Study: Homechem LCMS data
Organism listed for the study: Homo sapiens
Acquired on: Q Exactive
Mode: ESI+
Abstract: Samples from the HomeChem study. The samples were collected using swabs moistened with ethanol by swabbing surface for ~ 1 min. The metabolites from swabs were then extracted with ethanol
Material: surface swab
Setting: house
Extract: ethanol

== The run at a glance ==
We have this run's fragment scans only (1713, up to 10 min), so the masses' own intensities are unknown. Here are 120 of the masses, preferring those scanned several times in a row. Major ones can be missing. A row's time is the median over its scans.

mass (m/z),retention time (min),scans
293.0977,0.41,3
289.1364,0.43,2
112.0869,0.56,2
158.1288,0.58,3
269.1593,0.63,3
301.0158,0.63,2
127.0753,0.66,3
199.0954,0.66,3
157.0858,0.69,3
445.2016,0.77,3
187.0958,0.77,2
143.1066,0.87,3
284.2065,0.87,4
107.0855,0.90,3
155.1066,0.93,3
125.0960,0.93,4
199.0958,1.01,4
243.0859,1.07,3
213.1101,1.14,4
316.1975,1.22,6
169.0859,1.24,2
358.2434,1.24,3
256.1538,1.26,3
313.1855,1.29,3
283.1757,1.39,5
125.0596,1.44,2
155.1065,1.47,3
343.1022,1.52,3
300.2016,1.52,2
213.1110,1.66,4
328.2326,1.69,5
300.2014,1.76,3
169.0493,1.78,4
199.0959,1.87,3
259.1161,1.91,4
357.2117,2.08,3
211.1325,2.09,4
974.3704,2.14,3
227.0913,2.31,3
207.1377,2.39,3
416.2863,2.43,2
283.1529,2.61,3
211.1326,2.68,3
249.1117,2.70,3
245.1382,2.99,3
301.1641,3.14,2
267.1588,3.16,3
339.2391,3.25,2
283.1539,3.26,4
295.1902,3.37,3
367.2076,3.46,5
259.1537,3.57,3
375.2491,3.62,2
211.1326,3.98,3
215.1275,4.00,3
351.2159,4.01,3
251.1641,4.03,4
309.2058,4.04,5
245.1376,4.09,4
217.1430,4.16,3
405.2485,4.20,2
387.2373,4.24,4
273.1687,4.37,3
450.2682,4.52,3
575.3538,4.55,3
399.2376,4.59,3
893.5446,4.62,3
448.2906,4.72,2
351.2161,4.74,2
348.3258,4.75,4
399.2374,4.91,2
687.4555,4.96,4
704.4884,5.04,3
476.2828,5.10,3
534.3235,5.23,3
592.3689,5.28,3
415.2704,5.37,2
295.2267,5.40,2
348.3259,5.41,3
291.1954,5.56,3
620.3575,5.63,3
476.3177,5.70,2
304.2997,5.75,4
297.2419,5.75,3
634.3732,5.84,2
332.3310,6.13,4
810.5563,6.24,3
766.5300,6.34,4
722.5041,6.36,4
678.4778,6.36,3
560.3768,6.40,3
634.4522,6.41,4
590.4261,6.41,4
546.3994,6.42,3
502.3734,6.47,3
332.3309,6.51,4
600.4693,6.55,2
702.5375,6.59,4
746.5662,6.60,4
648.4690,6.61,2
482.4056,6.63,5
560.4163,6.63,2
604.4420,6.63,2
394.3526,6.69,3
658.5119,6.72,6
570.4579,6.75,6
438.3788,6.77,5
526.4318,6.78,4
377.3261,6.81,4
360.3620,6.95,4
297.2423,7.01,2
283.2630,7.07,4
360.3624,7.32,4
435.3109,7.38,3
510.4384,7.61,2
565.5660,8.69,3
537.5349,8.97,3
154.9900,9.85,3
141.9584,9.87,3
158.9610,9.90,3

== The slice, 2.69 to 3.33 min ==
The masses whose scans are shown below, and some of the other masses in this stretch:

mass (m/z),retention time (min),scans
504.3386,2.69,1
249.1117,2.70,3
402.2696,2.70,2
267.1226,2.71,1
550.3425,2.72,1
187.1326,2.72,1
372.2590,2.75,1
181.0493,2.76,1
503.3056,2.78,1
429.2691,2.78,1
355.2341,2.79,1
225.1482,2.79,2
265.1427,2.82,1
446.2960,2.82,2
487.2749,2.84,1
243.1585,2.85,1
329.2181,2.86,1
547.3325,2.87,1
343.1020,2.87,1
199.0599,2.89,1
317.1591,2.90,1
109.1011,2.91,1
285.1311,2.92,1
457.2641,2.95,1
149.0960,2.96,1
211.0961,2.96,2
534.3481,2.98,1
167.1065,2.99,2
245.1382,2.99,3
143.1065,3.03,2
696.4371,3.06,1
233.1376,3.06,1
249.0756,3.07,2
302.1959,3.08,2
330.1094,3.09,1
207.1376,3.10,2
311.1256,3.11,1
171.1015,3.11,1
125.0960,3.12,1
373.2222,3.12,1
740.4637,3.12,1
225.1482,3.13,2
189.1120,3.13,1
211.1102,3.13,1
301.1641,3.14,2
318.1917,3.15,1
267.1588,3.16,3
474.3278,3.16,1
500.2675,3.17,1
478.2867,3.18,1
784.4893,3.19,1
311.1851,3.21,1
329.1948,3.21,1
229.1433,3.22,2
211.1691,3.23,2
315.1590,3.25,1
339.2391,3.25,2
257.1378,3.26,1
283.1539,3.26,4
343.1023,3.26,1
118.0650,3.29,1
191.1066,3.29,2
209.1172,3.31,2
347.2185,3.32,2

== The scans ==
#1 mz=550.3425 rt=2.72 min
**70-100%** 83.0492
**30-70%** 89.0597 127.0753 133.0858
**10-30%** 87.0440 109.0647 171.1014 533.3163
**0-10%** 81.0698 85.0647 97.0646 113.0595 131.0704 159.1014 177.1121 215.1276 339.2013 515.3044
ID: C23H52NO13+; most likely C23H48O13 as [M+NH4]+. No structure assigned.
Structure candidates for C23H48O13 [M+NH4]+, most likely first:
8% OCCOCCOCCOCCOCCOCC(O)COCCOCCOCCOCCOCCO (in silico)
6% OCCOCCOCCOCCOCCOCC(O)CC(O)COCCOCCOCCOCCO (in silico)
86% not listed
Annotated peaks:
81.0698: C6H9+
83.0492: C5H7O+
87.0440: C4H7O2+
89.0597: C4H9O2+
109.0647: C7H9O+
127.0753: C7H11O2+
131.0704: C6H11O3+
133.0858: C6H13O3+
171.1014: C9H15O3+
177.1121: C8H17O4+
215.1276: C11H19O4+
533.3163: C23H49O13+ (NH3 lost)

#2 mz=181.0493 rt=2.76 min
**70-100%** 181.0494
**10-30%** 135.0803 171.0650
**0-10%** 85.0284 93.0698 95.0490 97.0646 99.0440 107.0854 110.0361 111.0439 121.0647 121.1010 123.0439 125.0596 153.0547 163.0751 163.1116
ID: Ion formula C9H9O4+; adduct and structure open.
Annotated peaks:
85.0284: C4H5O2+ (C5H4O2 lost)
93.0698: C7H9+ (C2O4 lost)
95.0490: C6H7O+ (C3H2O3 lost)
97.0646: C6H9O+ (C3O3 lost)
99.0440: C5H7O2+ (C4H2O2 lost)
110.0361: C6H6O2+•
111.0439: C6H7O2+ (C3H2O2 lost)
123.0439: C7H7O2+ (C2H2O2 lost)
125.0596: C7H9O2+ (C2O2 lost)
153.0547: C8H9O3+ (CO lost)
181.0494: precursor

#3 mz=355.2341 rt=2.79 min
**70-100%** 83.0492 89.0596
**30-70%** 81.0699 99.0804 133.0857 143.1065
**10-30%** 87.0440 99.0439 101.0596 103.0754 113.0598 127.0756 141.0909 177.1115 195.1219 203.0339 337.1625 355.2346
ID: C16H35O8+; most likely C16H34O8 as [M+H]+. No structure assigned. This scan alone may not settle the call.
Structure candidates for C16H34O8 [M+H]+, most likely first:
11% CCC(CO)(COCCOCCO)COCCOCCOCCO (in silico)
89% not listed
Annotated peaks:
81.0699: C6H9+
83.0492: C5H7O+
87.0440: C4H7O2+
89.0596: C4H9O2+
99.0439: C5H7O2+
99.0804: C6H11O+
101.0596: C5H9O2+
103.0754: C5H11O2+
113.0598: C6H9O2+
127.0756: C7H11O2+
133.0857: C6H13O3+
141.0909: C8H13O2+
143.1065: C8H15O2+
177.1115: C8H17O4+
195.1219: C8H19O5+
355.2346: precursor

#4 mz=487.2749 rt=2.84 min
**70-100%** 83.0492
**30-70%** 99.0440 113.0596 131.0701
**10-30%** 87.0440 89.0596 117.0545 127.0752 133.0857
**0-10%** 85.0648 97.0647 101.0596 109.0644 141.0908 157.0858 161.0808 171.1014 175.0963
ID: Formula candidates: C21H43O12+, score 0.88. The first would be C21H42O12 as [M+H]+. If C21H43O12+: fragment formulas: 175.0963 C8H15O4+, 171.1014 C9H15O3+, 161.0808 C7H13O4+, 157.0858 C8H13O3+, 141.0908 C8H13O2+, 133.0857 C6H13O3+, 131.0701 C6H11O3+, 127.0752 C7H11O2+, 117.0545 C5H9O3+, 113.0596 C6H9O2+, 109.0644 C7H9O+, 101.0596 C5H9O2+, 99.0440 C5H7O2+, 97.0647 C6H9O+, 89.0596 C4H9O2+, 87.0440 C4H7O2+, 85.0648 C5H9O+, 83.0492 C5H7O+.

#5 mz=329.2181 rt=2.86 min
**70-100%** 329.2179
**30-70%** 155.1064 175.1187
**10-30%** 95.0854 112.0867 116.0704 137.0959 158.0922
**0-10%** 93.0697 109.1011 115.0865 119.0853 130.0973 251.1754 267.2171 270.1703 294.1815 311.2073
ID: C15H29N4O4+; most likely C15H28N4O4 as [M+H]+. No structure assigned.
Annotated peaks:
93.0697: C7H9+
95.0854: C7H11+
109.1011: C8H13+
112.0867: C5H10N3+
115.0865: C5H11N2O+
116.0704: C5H10NO2+
119.0853: C9H11+
130.0973: C5H12N3O+
137.0959: C9H13O+
155.1064: C9H15O2+
158.0922: C6H12N3O2+
175.1187: C6H15N4O2+
251.1754: C14H23N2O2+ (CH6N2O2 lost)
267.2171: C14H27N4O+ (CH2O3 lost)
270.1703: C14H24NO4+ (CH5N3 lost)
294.1815: C15H24N3O3+ (H2O + NH3 lost)
311.2073: C15H27N4O3+ (H2O lost)
329.2179: precursor

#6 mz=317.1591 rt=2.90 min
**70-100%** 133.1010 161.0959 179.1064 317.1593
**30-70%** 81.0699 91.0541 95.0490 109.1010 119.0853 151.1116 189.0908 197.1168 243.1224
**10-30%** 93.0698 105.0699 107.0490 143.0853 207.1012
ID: Best ion formula, uncertain: C15H25O7+.
Annotated peaks:
81.0699: C6H9+
91.0541: C7H7+
93.0698: C7H9+
95.0490: C6H7O+
105.0699: C8H9+
107.0490: C7H7O+
109.1010: C8H13+
119.0853: C9H11+
133.1010: C10H13+
143.0853: C11H11+
151.1116: C10H15O+
161.0959: C11H13O+
179.1064: C11H15O2+
189.0908: C12H13O2+
197.1168: C11H17O3+
207.1012: C12H15O3+
243.1224: C12H19O5+ (C3H6O2 lost)
317.1593: precursor

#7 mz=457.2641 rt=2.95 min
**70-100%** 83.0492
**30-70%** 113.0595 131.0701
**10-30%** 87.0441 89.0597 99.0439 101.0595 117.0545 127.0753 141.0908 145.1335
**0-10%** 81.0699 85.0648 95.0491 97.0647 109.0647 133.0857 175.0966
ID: C20H41O11+; most likely C20H40O11 as [M+H]+. No structure assigned.
Annotated peaks:
81.0699: C6H9+
83.0492: C5H7O+
85.0648: C5H9O+
87.0441: C4H7O2+
89.0597: C4H9O2+
95.0491: C6H7O+
97.0647: C6H9O+
99.0439: C5H7O2+
101.0595: C5H9O2+
109.0647: C7H9O+
113.0595: C6H9O2+
117.0545: C5H9O3+
127.0753: C7H11O2+
131.0701: C6H11O3+
133.0857: C6H13O3+
141.0908: C8H13O2+
175.0966: C8H15O4+

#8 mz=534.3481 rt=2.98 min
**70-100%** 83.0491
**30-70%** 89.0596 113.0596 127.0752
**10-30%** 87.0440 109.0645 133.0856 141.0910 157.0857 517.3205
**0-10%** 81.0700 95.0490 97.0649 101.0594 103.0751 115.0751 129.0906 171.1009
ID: Likely COCCOCCOCCOCCOCCOCCOCCOCCOCCOCCOCCO (C23H48O12, [M+NH4]+). This scan alone may not settle the call.
Structure candidates for C23H48O12 [M+NH4]+, most likely first:
71% COCCOCCOCCOCCOCCOCCOCCOCCOCCOCCOCCO
29% not listed
Annotated peaks:
81.0700: C6H9+
83.0491: C5H7O+
87.0440: C4H7O2+
89.0596: C4H9O2+
95.0490: C6H7O+
97.0649: C6H9O+
101.0594: C5H9O2+
103.0751: C5H11O2+
109.0645: C7H9O+
113.0596: C6H9O2+
115.0751: C6H11O2+
127.0752: C7H11O2+
129.0906: C7H13O2+
133.0856: C6H13O3+
141.0910: C8H13O2+
157.0857: C8H13O3+
171.1009: C9H15O3+
517.3205: C23H49O12+ (NH3 lost)

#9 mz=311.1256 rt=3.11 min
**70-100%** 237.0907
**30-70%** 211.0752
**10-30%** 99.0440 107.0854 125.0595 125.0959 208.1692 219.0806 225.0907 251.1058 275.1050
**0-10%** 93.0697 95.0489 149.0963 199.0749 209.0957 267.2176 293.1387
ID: C19H19O4+; most likely C19H18O4 as [M+H]+. No structure assigned.
Structure candidates for C19H18O4 [M+H]+, most likely first:
9% O=C1CCc2ccc(O)c(c2)-c2cc(ccc2O)CCC2OC12
7% O=C1C=CC(O)Cc2ccc(O)c(c2)-c2cc(ccc2O)CC1
5% O=C1C=CCCc2ccc(O)c(c2)-c2cc(ccc2O)CC1O
5% O=C1Cc2ccc(O)c(c2)-c2cc(ccc2O)CCCC2OC12
74% not listed
Annotated peaks:
93.0697: C7H9+
95.0489: C6H7O+
99.0440: C5H7O2+
107.0854: C8H11+
125.0595: C7H9O2+
149.0963: C10H13O+
199.0749: C13H11O2+
209.0957: C15H13O+
211.0752: C14H11O2+
219.0806: C16H11O+ (C3H8O3 lost)
225.0907: C15H13O2+ (C4H6O2 lost)
237.0907: C16H13O2+ (C3H6O2 lost)
251.1058: C17H15O2+ (C2H4O2 lost)

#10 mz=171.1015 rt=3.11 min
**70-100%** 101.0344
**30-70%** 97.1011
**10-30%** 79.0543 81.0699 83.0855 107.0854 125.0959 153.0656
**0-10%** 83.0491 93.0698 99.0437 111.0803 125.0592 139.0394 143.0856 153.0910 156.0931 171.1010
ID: Ion formula C9H15O3+; adduct and structure open.
Annotated peaks:
79.0543: C6H7+ (C3H8O3 lost)
81.0699: C6H9+ (C3H6O3 lost)
83.0491: C5H7O+ (C4H8O2 lost)
83.0855: C6H11+ (C3H4O3 lost)
93.0698: C7H9+ (C2H6O3 lost)
97.1011: C7H13+ (C2H2O3 lost)
107.0854: C8H11+ (CH2O2 + H2O lost)
111.0803: C7H11O+ (C2H4O2 lost)
171.1010: precursor

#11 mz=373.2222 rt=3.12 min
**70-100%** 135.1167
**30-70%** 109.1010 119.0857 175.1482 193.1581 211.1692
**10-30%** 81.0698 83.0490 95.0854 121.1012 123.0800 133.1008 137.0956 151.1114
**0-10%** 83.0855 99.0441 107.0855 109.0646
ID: C19H33O7+; most likely C19H32O7 as [M+H]+. No structure assigned.
Structure candidates for C19H32O7 [M+H]+, most likely first:
12% CC1=CC(=O)CC(C)(C)C1CCC(C)OC1OC(CO)C(O)C(O)C1O
88% not listed
Annotated peaks:
81.0698: C6H9+
83.0490: C5H7O+
83.0855: C6H11+
95.0854: C7H11+
99.0441: C5H7O2+
107.0855: C8H11+
109.0646: C7H9O+
109.1010: C8H13+
119.0857: C9H11+
121.1012: C9H13+
123.0800: C8H11O+
133.1008: C10H13+
135.1167: C10H15+
137.0956: C9H13O+
151.1114: C10H15O+
175.1482: C13H19+
193.1581: C13H21O+
211.1692: C13H23O2+

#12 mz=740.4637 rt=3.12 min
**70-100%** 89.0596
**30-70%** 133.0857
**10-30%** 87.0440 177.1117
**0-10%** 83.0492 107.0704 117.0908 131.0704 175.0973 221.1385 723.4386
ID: Likely HO-PEG16-OH, OCCOCCOCCOCCOCCOCCOCCOCCOCCOCCOCCOCCOCCOCCOCCOCCO (C32H66O17, [M+NH4]+). Likely class: Organooxygen compounds.
Structure candidates for C32H66O17 [M+NH4]+, most likely first:
84% HO-PEG16-OH, OCCOCCOCCOCCOCCOCCOCCOCCOCCOCCOCCOCCOCCOCCOCCOCCO
16% not listed
Annotated peaks:
87.0440: C4H7O2+
89.0596: C4H9O2+
131.0704: C6H11O3+
133.0857: C6H13O3+
177.1117: C8H17O4+

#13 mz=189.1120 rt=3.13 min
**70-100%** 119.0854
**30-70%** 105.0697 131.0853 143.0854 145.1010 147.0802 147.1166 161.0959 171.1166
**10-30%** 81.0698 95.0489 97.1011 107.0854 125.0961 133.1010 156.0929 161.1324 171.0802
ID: C9H17O4+; most likely C9H16O4 as [M+H]+. No structure assigned.

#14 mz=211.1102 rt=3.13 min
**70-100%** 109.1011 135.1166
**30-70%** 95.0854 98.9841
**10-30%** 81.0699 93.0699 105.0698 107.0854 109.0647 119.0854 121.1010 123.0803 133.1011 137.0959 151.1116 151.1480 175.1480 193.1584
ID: Best ion formula, uncertain: C8H20O4P+. This spectrum alone may not be enough to confirm it.
Annotated peaks:
81.0699: C6H9+
93.0699: C7H9+
95.0854: C7H11+
98.9841: H4O4P+
105.0698: C8H9+
107.0854: C8H11+
109.0647: C7H9O+
109.1011: C8H13+
123.0803: C8H11O+

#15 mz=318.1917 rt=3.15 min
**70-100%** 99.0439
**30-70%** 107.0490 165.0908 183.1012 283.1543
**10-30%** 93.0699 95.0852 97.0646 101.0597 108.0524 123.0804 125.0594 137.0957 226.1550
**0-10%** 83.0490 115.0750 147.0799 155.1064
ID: Precursor loses H2O + NH3 to 283.1543. By mass alone: 155.1064 C9H15O2+, 137.0957 C9H13O+, 125.0594 C7H9O2+, 123.0804 C8H11O+, 115.0750 C6H11O2+, 107.0490 C7H7O+, 101.0597 C5H9O2+, 99.0439 C5H7O2+, 97.0646 C6H9O+, 95.0852 C7H11+, 93.0699 C7H9+, 83.0490 C5H7O+. Formula candidates: C15H28NO6+, score 0.29.

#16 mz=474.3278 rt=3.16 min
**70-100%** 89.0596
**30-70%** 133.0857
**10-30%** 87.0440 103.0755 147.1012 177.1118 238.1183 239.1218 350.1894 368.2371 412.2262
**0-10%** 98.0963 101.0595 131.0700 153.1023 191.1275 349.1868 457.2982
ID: C21H48NO10+; most likely C21H44O10 as [M+NH4]+. No structure assigned. This scan alone may not settle the call.
Structure candidates for C21H44O10 [M+NH4]+, most likely first:
8% CCCOCCOCCOCCOCCOCCOCCOCCOCCOCCO
7% CC(O)COC(C)COC(C)COCCOCCOCCOCCOCCOCCO (in silico)
5% CC(CO)OCC(C)OCC(C)OCCOCCOCCOCCOCCOCCO (in silico)
3% CC(C)OCCOCCOCCOCCOCCOCCOCCOCCOCCO
77% not listed
Annotated peaks:
87.0440: C4H7O2+
89.0596: C4H9O2+
101.0595: C5H9O2+
103.0755: C5H11O2+
131.0700: C6H11O3+
133.0857: C6H13O3+
147.1012: C7H15O3+
177.1118: C8H17O4+
191.1275: C9H19O4+

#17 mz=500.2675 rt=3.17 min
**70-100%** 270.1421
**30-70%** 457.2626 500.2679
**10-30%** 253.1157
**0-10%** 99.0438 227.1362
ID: Best ion formula, uncertain: C20H39N5NaO8+.
Annotated peaks:
227.1362: C9H20N2NaO3+
253.1157: C10H18N2NaO4+
270.1421: C10H21N3NaO4+
457.2626: C19H38N4NaO7+ (HNCO lost)
500.2679: precursor

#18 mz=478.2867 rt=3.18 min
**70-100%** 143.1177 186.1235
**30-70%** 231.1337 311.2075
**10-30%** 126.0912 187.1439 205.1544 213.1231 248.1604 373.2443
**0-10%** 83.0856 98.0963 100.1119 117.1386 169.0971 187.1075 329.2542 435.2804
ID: Best ion formula, uncertain: C20H40N5O8+.
Annotated peaks:
83.0856: C6H11+
98.0963: C6H12N+
100.1119: C6H14N+
117.1386: C6H17N2+
126.0912: C7H12NO+
143.1177: C7H15N2O+
169.0971: C8H13N2O2+
186.1235: C8H16N3O2+
187.1439: C9H19N2O2+
205.1544: C9H21N2O3+
213.1231: C10H17N2O3+
231.1337: C10H19N2O4+
248.1604: C10H22N3O4+
311.2075: C15H27N4O3+
329.2542: C16H33N4O3+
373.2443: C17H33N4O5+
435.2804: C19H39N4O7+ (HNCO lost)

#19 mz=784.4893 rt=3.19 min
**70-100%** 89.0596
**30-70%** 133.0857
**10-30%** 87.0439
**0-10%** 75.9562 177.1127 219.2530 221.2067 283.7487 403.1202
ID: Likely HO-PEG17-OH, OCCOCCOCCOCCOCCOCCOCCOCCOCCOCCOCCOCCOCCOCCOCCOCCOCCO (C34H70O18, [M+NH4]+).
Structure candidates for C34H70O18 [M+NH4]+, most likely first:
86% HO-PEG17-OH, OCCOCCOCCOCCOCCOCCOCCOCCOCCOCCOCCOCCOCCOCCOCCOCCOCCO
14% not listed
Annotated peaks:
87.0439: C4H7O2+
89.0596: C4H9O2+
133.0857: C6H13O3+
177.1127: C8H17O4+

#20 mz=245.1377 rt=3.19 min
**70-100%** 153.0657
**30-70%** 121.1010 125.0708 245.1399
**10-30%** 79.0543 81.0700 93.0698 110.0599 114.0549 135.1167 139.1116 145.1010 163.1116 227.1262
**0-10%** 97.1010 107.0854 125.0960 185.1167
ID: Best ion formula, uncertain: C12H21O5+.

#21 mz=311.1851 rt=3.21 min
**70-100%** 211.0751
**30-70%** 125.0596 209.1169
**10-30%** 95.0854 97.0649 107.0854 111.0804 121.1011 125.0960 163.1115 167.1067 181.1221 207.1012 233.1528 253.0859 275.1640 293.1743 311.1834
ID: Probably not a sample metabolite as such: calcium adduct ion, CaC11H31N2O5+.

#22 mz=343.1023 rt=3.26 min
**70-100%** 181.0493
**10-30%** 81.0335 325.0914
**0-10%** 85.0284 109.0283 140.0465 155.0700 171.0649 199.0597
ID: [M+H-H2O]+ of C15H20O10; a weak lead is COc1cc(C(=O)OCC2OC(O)C(O)C(O)C2O)cc(OC)c1O or something close to it. Likely class: Tannins.
Annotated peaks:
81.0335: C5H5O+
85.0284: C4H5O2+
109.0283: C6H5O2+
155.0700: C8H11O3+
181.0493: C9H9O4+
325.0914: C15H17O8+ (H2O lost)

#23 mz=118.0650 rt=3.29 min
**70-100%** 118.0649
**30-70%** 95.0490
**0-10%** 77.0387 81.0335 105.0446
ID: Best ion formula, uncertain: C8H8N+.

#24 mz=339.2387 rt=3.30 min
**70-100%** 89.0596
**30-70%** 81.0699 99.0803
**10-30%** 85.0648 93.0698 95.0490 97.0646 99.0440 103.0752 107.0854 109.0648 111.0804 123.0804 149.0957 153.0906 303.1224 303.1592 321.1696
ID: Best ion formula, uncertain: C16H35O7+. This scan alone may not settle the call.
Annotated peaks:
81.0699: C6H9+
85.0648: C5H9O+
89.0596: C4H9O2+
93.0698: C7H9+
95.0490: C6H7O+
97.0646: C6H9O+
99.0440: C5H7O2+
99.0803: C6H11O+
103.0752: C5H11O2+
107.0854: C8H11+
109.0648: C7H9O+
111.0804: C7H11O+
123.0804: C8H11O+
149.0957: C10H13O+
153.0906: C9H13O2+

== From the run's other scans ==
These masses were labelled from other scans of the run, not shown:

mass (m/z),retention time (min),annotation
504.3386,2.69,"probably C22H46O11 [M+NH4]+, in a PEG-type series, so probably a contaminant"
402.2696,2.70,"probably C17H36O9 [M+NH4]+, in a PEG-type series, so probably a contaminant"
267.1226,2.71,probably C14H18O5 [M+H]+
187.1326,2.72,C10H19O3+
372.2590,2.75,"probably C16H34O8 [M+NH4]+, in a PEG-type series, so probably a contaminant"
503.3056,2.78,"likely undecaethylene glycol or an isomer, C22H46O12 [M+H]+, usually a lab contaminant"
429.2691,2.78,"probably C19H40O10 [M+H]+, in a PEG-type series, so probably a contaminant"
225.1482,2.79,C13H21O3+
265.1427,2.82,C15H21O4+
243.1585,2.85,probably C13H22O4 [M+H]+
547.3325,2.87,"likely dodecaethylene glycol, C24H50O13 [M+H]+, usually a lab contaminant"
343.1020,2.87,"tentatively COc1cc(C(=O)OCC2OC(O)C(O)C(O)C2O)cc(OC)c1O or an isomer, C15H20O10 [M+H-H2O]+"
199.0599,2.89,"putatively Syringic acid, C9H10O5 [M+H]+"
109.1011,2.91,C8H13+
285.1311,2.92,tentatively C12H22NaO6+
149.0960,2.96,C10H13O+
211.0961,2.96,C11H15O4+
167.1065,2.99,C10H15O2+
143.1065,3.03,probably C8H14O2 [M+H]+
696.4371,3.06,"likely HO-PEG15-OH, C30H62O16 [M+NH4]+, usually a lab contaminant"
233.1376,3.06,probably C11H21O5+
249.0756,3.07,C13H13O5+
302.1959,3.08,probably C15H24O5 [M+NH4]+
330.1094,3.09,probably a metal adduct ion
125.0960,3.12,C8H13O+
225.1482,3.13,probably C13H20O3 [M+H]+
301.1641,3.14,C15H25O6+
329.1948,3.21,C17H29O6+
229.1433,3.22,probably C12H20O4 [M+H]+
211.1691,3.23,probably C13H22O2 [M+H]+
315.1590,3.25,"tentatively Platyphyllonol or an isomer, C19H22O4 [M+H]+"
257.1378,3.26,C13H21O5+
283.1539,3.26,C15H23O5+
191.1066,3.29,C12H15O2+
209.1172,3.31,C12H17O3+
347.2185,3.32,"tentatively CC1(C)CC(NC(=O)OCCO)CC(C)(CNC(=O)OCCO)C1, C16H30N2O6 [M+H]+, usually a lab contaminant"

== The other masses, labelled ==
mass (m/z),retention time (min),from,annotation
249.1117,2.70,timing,probably [M+H-H2O]+ of the molecule that gives 267.1226 (C14H18O5)
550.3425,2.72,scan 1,probably C23H48O13 [M+NH4]+
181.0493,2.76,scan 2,C9H9O4+
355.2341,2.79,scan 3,probably C16H34O8 [M+H]+
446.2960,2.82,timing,"probably [M+NH4]+ of the molecule that gives 429.2691 (C19H40O10), in a PEG-type series, so probably a contaminant"
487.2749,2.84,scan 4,unlabelled
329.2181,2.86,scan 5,probably C15H28N4O4 [M+H]+
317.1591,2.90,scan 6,tentatively C15H25O7+
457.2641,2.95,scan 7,probably C20H40O11 [M+H]+
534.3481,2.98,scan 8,"likely COCCOCCOCCOCCOCCOCCOCCOCCOCCOCCOCCO, C23H48O12 [M+NH4]+, usually a lab contaminant"
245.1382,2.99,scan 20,tentatively C12H21O5+
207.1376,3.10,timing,probably [M+H-H2O]+ of the molecule that gives 225.1482 (C13H20O3)
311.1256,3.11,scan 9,probably C19H18O4 [M+H]+
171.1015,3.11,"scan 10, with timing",probably [M+H-H2O]+ of the molecule that gives 189.1120 (C9H16O4)
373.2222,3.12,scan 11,probably C19H32O7 [M+H]+
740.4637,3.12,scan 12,"likely HO-PEG16-OH, C32H66O17 [M+NH4]+, usually a lab contaminant"
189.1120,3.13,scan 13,probably C9H16O4 [M+H]+
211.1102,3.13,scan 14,tentatively C8H20O4P+
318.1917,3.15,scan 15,unlabelled
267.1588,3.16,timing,probably [M+H-H2O]+ of the molecule that gives 302.1959 (C15H24O5)
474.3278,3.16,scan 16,probably C21H44O10 [M+NH4]+
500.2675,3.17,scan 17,tentatively C20H39N5NaO8+
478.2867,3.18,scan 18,tentatively C20H40N5O8+
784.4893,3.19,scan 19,"likely HO-PEG17-OH, C34H70O18 [M+NH4]+, usually a lab contaminant"
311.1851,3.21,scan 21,probably a calcium adduct ion
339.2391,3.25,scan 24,"tentatively C16H35O7+, in a PEG-type series, so probably a contaminant"
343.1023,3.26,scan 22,"tentatively COc1cc(C(=O)OCC2OC(O)C(O)C(O)C2O)cc(OC)c1O or an isomer, C15H20O10 [M+H-H2O]+"
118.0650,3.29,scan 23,tentatively C8H8N+

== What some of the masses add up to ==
- At 2.71 min, 2 masses probably come from one molecule, C14H18O5: 267.1226 [M+H]+ and 249.1117 [M+H-H2O]+.
- At 2.78 min, 2 masses probably come from one molecule, C19H40O10, in a PEG-type series, so probably a contaminant: 429.2691 [M+H]+ and 446.2960 [M+NH4]+.
- At 3.08 min, 2 masses probably come from one molecule, C15H24O5: 302.1959 [M+NH4]+ and 267.1588 [M+H-H2O]+.
- At 3.13 min, 2 masses probably come from one molecule, C13H20O3: 225.1482 [M+H]+ and 207.1376 [M+H-H2O]+.
- At 3.13 min, 2 masses probably come from one molecule, C9H16O4: 189.1120 [M+H]+ and 171.1015 [M+H-H2O]+.